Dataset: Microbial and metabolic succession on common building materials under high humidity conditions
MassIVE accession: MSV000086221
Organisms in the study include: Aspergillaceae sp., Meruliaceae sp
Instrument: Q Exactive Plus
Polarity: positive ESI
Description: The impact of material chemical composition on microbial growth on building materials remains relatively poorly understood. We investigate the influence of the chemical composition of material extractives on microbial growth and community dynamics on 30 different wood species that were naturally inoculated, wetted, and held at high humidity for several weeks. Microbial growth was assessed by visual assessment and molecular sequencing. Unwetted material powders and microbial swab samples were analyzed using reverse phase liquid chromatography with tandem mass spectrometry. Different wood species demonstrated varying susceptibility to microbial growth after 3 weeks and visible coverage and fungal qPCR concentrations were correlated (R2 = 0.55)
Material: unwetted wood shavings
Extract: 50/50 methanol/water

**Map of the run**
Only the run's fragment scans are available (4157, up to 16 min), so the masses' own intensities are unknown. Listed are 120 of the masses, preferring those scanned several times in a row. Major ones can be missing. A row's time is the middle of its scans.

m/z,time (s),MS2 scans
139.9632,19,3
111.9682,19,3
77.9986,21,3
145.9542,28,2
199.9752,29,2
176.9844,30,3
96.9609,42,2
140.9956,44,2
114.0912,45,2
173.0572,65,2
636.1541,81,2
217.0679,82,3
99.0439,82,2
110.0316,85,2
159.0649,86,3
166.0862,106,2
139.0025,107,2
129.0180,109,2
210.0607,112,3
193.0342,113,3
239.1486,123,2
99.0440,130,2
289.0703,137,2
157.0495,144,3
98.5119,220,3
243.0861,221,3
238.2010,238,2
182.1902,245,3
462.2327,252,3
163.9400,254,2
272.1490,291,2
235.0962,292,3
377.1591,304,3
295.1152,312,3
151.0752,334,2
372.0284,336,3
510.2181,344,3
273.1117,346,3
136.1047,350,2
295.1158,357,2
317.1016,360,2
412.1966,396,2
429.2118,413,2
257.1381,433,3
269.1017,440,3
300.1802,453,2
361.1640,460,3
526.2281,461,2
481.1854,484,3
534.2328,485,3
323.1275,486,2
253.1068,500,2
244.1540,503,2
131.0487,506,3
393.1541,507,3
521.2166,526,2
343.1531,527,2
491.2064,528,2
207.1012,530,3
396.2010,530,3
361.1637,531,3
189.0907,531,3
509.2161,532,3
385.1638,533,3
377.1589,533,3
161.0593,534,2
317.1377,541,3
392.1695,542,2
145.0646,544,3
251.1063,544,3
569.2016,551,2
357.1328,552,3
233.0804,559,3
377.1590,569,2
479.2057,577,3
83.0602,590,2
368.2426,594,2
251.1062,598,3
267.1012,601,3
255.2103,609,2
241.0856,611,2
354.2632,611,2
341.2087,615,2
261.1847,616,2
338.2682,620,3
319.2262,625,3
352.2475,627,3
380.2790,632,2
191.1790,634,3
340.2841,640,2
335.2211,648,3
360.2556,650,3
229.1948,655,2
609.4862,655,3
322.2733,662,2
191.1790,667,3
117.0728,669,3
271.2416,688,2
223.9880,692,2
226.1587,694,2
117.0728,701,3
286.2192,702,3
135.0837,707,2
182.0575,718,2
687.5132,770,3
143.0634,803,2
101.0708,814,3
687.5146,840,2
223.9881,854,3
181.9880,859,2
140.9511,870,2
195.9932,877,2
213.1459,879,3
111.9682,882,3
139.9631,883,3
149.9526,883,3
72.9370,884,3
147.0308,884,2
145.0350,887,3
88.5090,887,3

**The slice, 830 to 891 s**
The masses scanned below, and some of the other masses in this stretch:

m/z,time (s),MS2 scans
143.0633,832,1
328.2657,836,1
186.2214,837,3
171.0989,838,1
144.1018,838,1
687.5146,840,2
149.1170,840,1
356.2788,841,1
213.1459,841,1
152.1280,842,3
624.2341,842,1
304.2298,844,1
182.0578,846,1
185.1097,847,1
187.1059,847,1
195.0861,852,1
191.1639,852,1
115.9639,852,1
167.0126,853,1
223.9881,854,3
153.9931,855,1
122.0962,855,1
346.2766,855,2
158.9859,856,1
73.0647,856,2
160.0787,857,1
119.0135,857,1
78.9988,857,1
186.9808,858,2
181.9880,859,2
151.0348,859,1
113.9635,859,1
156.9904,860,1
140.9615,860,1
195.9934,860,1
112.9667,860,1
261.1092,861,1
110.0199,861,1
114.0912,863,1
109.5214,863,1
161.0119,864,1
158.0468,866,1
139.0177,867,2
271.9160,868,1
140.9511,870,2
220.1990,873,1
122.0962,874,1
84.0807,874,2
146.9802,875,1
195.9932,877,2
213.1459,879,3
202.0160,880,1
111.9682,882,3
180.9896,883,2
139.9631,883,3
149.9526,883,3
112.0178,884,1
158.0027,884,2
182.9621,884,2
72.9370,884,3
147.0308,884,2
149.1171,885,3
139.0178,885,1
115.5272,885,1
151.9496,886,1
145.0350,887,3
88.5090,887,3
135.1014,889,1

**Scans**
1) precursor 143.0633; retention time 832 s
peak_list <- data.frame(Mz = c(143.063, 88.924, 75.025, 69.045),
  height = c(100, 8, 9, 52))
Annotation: Likely formula C6H10N2S ([M+H]+, ion C6H11N2S+).
Annotated peaks:
  143.063: precursor
  75.025: C3H7S+ (loss of C3H4N2)
  69.045: C3H5N2+ (loss of C3H6S)

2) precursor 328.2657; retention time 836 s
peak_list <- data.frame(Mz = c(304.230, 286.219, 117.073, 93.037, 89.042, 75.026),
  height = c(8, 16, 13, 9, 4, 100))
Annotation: Ranked ion formulas (unconfirmed): C19H38NOS+ 0.11. Losses from the precursor: C3H6 to 286.219.

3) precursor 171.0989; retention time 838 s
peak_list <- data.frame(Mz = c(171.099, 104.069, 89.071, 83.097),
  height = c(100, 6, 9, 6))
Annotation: The ion is C7H16NaO3+. This ion alone may not settle the call.

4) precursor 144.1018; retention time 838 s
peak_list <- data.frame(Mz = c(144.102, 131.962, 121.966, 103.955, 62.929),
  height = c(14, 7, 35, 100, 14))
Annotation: Best ion formula, uncertain: C7H14NO2+. Much of the strong signal is not assigned to this ion.

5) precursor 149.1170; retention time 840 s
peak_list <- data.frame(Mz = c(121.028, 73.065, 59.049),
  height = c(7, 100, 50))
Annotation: Likely formula C7H16O3 ([M+H]+, ion C7H17O3+). Class: Organooxygen compounds.
Ranked candidates for C7H16O3 [M+H]+:
  21% 1-(1-methoxypropan-2-yloxy)propan-2-ol, COCC(C)OCC(C)O
  3% 2-(2-methoxypropoxy)propan-1-ol, COC(C)COC(C)CO
  76% something else
Annotated peaks:
  73.065: C4H9O+ (loss of C3H8O2)
  59.049: C3H7O+ (loss of C4H10O2)

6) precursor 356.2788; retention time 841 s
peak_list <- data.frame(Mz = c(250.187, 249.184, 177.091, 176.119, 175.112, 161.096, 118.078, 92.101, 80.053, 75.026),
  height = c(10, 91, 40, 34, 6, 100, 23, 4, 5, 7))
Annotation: [M+NH4]+ of C20H34O4; best candidate, uncertain: 1,4-bis(2-tert-butylperoxypropan-2-yl)benzene, CC(C)(C)OOC(C)(C)c1ccc(C(C)(C)OOC(C)(C)C)cc1.
Ranked candidates for C20H34O4 [M+NH4]+:
  57% 1,4-bis(2-tert-butylperoxypropan-2-yl)benzene, CC(C)(C)OOC(C)(C)c1ccc(C(C)(C)OOC(C)(C)C)cc1
  43% something else
Annotated peaks:
  177.091: C11H13O2+
  176.119: C12H16O+•
  175.112: C12H15O+
  161.096: C11H13O+
  118.078: C9H10+•

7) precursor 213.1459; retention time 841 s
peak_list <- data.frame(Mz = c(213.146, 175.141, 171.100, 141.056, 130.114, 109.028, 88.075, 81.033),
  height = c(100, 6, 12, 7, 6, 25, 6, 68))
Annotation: The ion is C10H22NaO3+. This ion alone may not settle the call.

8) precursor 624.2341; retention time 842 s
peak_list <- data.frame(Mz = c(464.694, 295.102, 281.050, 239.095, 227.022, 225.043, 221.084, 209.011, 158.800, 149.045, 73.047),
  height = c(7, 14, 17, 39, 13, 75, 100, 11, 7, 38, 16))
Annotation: Reads as siloxane background ion.

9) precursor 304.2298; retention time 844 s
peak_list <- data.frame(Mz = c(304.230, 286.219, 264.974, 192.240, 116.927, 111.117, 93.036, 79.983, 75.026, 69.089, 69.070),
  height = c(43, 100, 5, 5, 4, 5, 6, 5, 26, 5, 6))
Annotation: Best ion formula, uncertain: C16H34NO2S+. This scan alone may not settle the call.
Ranked candidates for C16H33NO2S [M+H]+:
  17% 4-[[methyl(9-sulfanylnonyl)amino]methyl]oxan-4-ol, CN(CCCCCCCCCS)CC1(O)CCOCC1
  83% something else
Annotated peaks:
  304.230: precursor
  286.219: C16H32NOS+ (loss of H2O)
  111.117: C8H15+
  93.036: C3H9OS+
  75.026: C3H7S+
  69.070: C5H9+

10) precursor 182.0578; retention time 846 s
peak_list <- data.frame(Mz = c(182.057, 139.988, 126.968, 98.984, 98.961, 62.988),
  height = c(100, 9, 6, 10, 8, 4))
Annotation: Best ion formula, uncertain: C5H13NO4P+.

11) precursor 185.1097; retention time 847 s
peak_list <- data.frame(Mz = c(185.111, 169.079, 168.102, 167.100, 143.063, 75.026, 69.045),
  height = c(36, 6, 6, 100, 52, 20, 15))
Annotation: Losses from the precursor: H2O to 167.100, C3H6 to 143.063. Fragments with one fitting formula: 69.045 C3H5N2+.

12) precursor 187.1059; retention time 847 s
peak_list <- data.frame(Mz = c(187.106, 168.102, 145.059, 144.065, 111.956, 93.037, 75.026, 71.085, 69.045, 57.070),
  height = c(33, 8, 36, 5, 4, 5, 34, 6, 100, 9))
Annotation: Losses from the precursor: C3H6 to 145.059. Fragments with one fitting formula: 71.085 C5H11+, 69.045 C3H5N2+, 57.070 C4H9+.

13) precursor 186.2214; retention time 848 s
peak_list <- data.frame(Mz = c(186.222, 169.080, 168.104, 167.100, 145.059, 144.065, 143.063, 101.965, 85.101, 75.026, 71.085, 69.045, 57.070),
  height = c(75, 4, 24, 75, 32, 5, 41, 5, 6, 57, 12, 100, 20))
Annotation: Best ion formula, uncertain: C12H28N+. This scan alone may not settle the call. Much of the strong signal is not assigned to this ion.

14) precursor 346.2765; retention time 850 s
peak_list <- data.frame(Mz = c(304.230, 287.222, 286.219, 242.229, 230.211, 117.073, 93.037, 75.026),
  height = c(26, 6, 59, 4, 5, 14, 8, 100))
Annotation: Formula C19H39NO2S ([M+H]+), rings plus double bonds: 1. No structure assigned.
Annotated peaks:
  304.230: C16H34NO2S+ (loss of C3H6)
  286.219: C16H32NOS+ (loss of C3H8O)
  230.211: C13H28NO2+
  117.073: C6H13S+
  93.037: C3H9OS+
  75.026: C3H7S+

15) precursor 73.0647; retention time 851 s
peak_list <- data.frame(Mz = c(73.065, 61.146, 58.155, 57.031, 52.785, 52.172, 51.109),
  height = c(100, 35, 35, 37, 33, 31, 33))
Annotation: Best ion formula, uncertain: C4H9O+. Possibly formed in the source. Much of the strong signal is not assigned to this ion.

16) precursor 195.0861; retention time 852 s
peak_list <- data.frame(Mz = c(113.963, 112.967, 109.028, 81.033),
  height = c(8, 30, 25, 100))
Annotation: [M+H]+ of C7H14O6; a weak lead is Quebrachitol, COC1C(O)C(O)C(O)C(O)C1O or something close to it.
Annotated peaks:
  109.028: C6H5O2+
  81.033: C5H5O+

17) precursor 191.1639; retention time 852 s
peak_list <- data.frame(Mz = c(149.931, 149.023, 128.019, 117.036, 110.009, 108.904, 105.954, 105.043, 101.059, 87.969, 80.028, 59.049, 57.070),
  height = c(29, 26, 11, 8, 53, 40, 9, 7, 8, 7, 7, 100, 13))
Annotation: Likely formula C10H22O3 ([M+H]+, ion C10H23O3+). Much of the strong signal is not assigned to this ion.

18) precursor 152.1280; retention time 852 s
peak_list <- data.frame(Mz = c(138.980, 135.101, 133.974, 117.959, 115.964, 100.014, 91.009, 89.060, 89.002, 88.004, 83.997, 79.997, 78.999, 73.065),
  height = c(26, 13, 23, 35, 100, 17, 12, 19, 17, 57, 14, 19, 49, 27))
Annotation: The ion is C6H18NO3+. Much of the strong signal is not assigned to this ion.

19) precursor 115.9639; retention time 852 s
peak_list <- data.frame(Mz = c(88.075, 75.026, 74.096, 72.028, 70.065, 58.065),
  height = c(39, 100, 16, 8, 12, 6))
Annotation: Not annotated.

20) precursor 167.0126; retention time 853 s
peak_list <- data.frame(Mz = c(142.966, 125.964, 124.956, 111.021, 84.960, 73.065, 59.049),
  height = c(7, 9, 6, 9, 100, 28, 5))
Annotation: Reads as inorganic or metal-containing ion.

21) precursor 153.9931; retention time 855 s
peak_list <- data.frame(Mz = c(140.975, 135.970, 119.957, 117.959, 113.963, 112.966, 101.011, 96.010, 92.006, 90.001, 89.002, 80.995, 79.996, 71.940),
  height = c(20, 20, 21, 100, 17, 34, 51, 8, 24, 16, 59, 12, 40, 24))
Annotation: Reads as inorganic or metal-containing ion. This scan alone may not settle the call.

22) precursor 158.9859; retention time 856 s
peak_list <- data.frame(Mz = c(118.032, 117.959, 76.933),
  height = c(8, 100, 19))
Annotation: Reads as inorganic or metal-containing ion.

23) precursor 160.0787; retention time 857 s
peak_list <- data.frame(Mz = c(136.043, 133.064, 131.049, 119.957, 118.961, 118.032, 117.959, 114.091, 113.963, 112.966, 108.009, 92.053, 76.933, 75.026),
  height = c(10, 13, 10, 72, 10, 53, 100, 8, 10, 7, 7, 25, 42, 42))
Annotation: Best ion formula, uncertain: C7H14NOS+. Much of the strong signal is not assigned to this ion.

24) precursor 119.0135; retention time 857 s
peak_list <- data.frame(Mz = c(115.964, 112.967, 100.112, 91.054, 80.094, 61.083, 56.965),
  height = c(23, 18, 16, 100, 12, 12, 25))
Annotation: Not annotated.

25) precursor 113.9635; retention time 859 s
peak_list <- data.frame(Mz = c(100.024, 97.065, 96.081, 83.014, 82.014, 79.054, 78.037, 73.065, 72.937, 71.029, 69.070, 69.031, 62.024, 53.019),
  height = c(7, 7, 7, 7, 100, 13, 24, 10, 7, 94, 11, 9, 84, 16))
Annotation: Not annotated.

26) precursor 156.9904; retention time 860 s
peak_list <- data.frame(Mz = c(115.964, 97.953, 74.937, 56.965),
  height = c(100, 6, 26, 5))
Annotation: Reads as inorganic or metal-containing ion.

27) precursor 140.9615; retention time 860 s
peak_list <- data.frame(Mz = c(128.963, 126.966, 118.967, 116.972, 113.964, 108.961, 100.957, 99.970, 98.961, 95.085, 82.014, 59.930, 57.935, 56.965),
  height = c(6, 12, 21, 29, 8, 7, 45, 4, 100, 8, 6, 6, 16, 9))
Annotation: Reads as inorganic or metal-containing ion.

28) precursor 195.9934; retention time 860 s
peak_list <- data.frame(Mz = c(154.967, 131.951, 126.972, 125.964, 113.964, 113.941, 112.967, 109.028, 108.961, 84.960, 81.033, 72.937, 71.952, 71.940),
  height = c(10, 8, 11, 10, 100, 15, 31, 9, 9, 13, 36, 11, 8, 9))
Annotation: Reads as inorganic or metal-containing ion.

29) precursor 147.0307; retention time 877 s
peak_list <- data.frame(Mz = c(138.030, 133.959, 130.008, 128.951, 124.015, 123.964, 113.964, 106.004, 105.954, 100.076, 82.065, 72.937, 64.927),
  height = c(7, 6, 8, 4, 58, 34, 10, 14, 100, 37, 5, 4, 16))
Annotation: Unknown.

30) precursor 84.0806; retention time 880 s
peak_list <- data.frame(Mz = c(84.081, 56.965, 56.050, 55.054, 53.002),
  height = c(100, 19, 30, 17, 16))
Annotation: The ion is C5H10N+.
Ranked candidates:
  16% Pentanenitrile, CCCCC#N as [M+H]+
  3% Isovaleramide, CC(C)CC(N)=O as [M+H-H2O]+
  81% something else
Annotated peaks:
  84.081: precursor
  56.050: C3H6N+ (loss of C2H4)
  55.054: C4H7+ (loss of CH3N)

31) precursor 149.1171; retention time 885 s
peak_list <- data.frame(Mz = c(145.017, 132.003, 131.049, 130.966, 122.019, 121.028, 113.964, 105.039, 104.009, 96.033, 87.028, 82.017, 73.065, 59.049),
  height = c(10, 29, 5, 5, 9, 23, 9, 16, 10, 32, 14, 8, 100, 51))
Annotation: Likely formula C7H16O3 ([M+H]+, ion C7H17O3+).
Ranked candidates for C7H16O3 [M+H]+:
  8% 1-(1-methoxypropan-2-yloxy)propan-2-ol, COCC(C)OCC(C)O
  3% 2-(2-methoxypropoxy)propan-1-ol, COC(C)COC(C)CO
  3% 1-(2-methoxypropoxy)propan-2-ol, COC(C)COCC(C)O
  86% something else
Annotated peaks:
  73.065: C4H9O+ (loss of C3H8O2)
  59.049: C3H7O+ (loss of C4H10O2)

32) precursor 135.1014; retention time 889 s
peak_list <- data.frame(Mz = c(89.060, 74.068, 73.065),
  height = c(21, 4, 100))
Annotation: The ion is C6H15O3+.
Annotated peaks:
  89.060: C4H9O2+ (loss of C2H6O)
  73.065: C4H9O+ (loss of C2H6O2)

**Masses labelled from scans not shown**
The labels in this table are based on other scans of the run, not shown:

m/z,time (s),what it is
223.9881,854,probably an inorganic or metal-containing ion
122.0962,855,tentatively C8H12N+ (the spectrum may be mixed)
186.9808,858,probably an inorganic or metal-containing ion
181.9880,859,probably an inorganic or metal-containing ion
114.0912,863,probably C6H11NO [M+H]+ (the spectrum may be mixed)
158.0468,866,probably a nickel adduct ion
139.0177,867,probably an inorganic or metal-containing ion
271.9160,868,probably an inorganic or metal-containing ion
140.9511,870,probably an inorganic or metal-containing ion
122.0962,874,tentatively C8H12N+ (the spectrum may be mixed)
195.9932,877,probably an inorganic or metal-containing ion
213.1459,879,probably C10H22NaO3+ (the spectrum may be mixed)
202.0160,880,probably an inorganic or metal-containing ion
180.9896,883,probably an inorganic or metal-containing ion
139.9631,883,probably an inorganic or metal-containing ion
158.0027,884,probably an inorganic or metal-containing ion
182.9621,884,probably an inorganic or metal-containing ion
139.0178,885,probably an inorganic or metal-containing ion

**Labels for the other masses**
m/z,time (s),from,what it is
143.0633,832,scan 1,probably C6H10N2S [M+H]+
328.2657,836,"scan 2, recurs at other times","unknown (perhaps background, or a peak's tail)"
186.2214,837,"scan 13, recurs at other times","tentatively C12H28N+ (the spectrum may be mixed) (perhaps background, or a peak's tail)"
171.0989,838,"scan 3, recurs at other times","probably C7H16NaO3+ (perhaps background, or a peak's tail)"
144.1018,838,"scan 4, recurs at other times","tentatively C7H14NO2+ (the spectrum may be mixed) (perhaps background, or a peak's tail)"
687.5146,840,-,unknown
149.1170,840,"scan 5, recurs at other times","probably C7H16O3 [M+H]+ (perhaps background, or a peak's tail)"
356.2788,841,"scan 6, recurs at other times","tentatively 1,4-bis(2-tert-butylperoxypropan-2-yl)benzene, C20H34O4 [M+NH4]+, usually a lab contaminant (perhaps background, or a peak's tail)"
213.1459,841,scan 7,probably C10H22NaO3+
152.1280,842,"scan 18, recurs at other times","probably C6H18NO3+ (the spectrum may be mixed) (perhaps background, or a peak's tail)"
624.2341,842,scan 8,probably a siloxane background ion
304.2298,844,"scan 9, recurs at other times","tentatively C16H34NO2S+ (perhaps background, or a peak's tail)"
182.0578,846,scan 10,tentatively C5H13NO4P+
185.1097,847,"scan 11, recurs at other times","unknown (perhaps background, or a peak's tail)"
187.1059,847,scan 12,unknown
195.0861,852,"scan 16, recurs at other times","tentatively Quebrachitol or an isomer, C7H14O6 [M+H]+ (perhaps background, or a peak's tail)"
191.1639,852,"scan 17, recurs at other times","probably C10H22O3 [M+H]+ (the spectrum may be mixed) (perhaps background, or a peak's tail)"
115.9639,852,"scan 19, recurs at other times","unknown (perhaps background, or a peak's tail)"
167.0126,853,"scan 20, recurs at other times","probably an inorganic or metal-containing ion (perhaps background, or a peak's tail)"
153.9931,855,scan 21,probably an inorganic or metal-containing ion
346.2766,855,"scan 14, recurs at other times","probably C19H39NO2S [M+H]+ (perhaps background, or a peak's tail)"
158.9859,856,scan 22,probably an inorganic or metal-containing ion
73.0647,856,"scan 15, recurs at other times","tentatively C4H9O+ (the spectrum may be mixed) (perhaps background, or a peak's tail)"
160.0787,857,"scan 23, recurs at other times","tentatively C7H14NOS+ (the spectrum may be mixed) (perhaps background, or a peak's tail)"
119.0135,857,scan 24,unknown
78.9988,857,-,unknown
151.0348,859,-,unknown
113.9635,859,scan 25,unknown
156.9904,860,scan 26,probably an inorganic or metal-containing ion
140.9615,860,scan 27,probably an inorganic or metal-containing ion
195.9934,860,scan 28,probably an inorganic or metal-containing ion
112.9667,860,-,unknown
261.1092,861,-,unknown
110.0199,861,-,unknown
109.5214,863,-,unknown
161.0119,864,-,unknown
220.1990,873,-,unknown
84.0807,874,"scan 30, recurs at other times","C5H10N+ (perhaps background, or a peak's tail)"
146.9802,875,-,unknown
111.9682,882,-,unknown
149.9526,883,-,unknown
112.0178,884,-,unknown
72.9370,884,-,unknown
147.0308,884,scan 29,unknown
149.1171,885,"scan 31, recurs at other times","probably C7H16O3 [M+H]+ (perhaps background, or a peak's tail)"
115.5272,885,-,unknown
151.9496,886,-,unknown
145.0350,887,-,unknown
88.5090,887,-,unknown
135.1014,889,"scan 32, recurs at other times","C6H15O3+ (perhaps background, or a peak's tail)"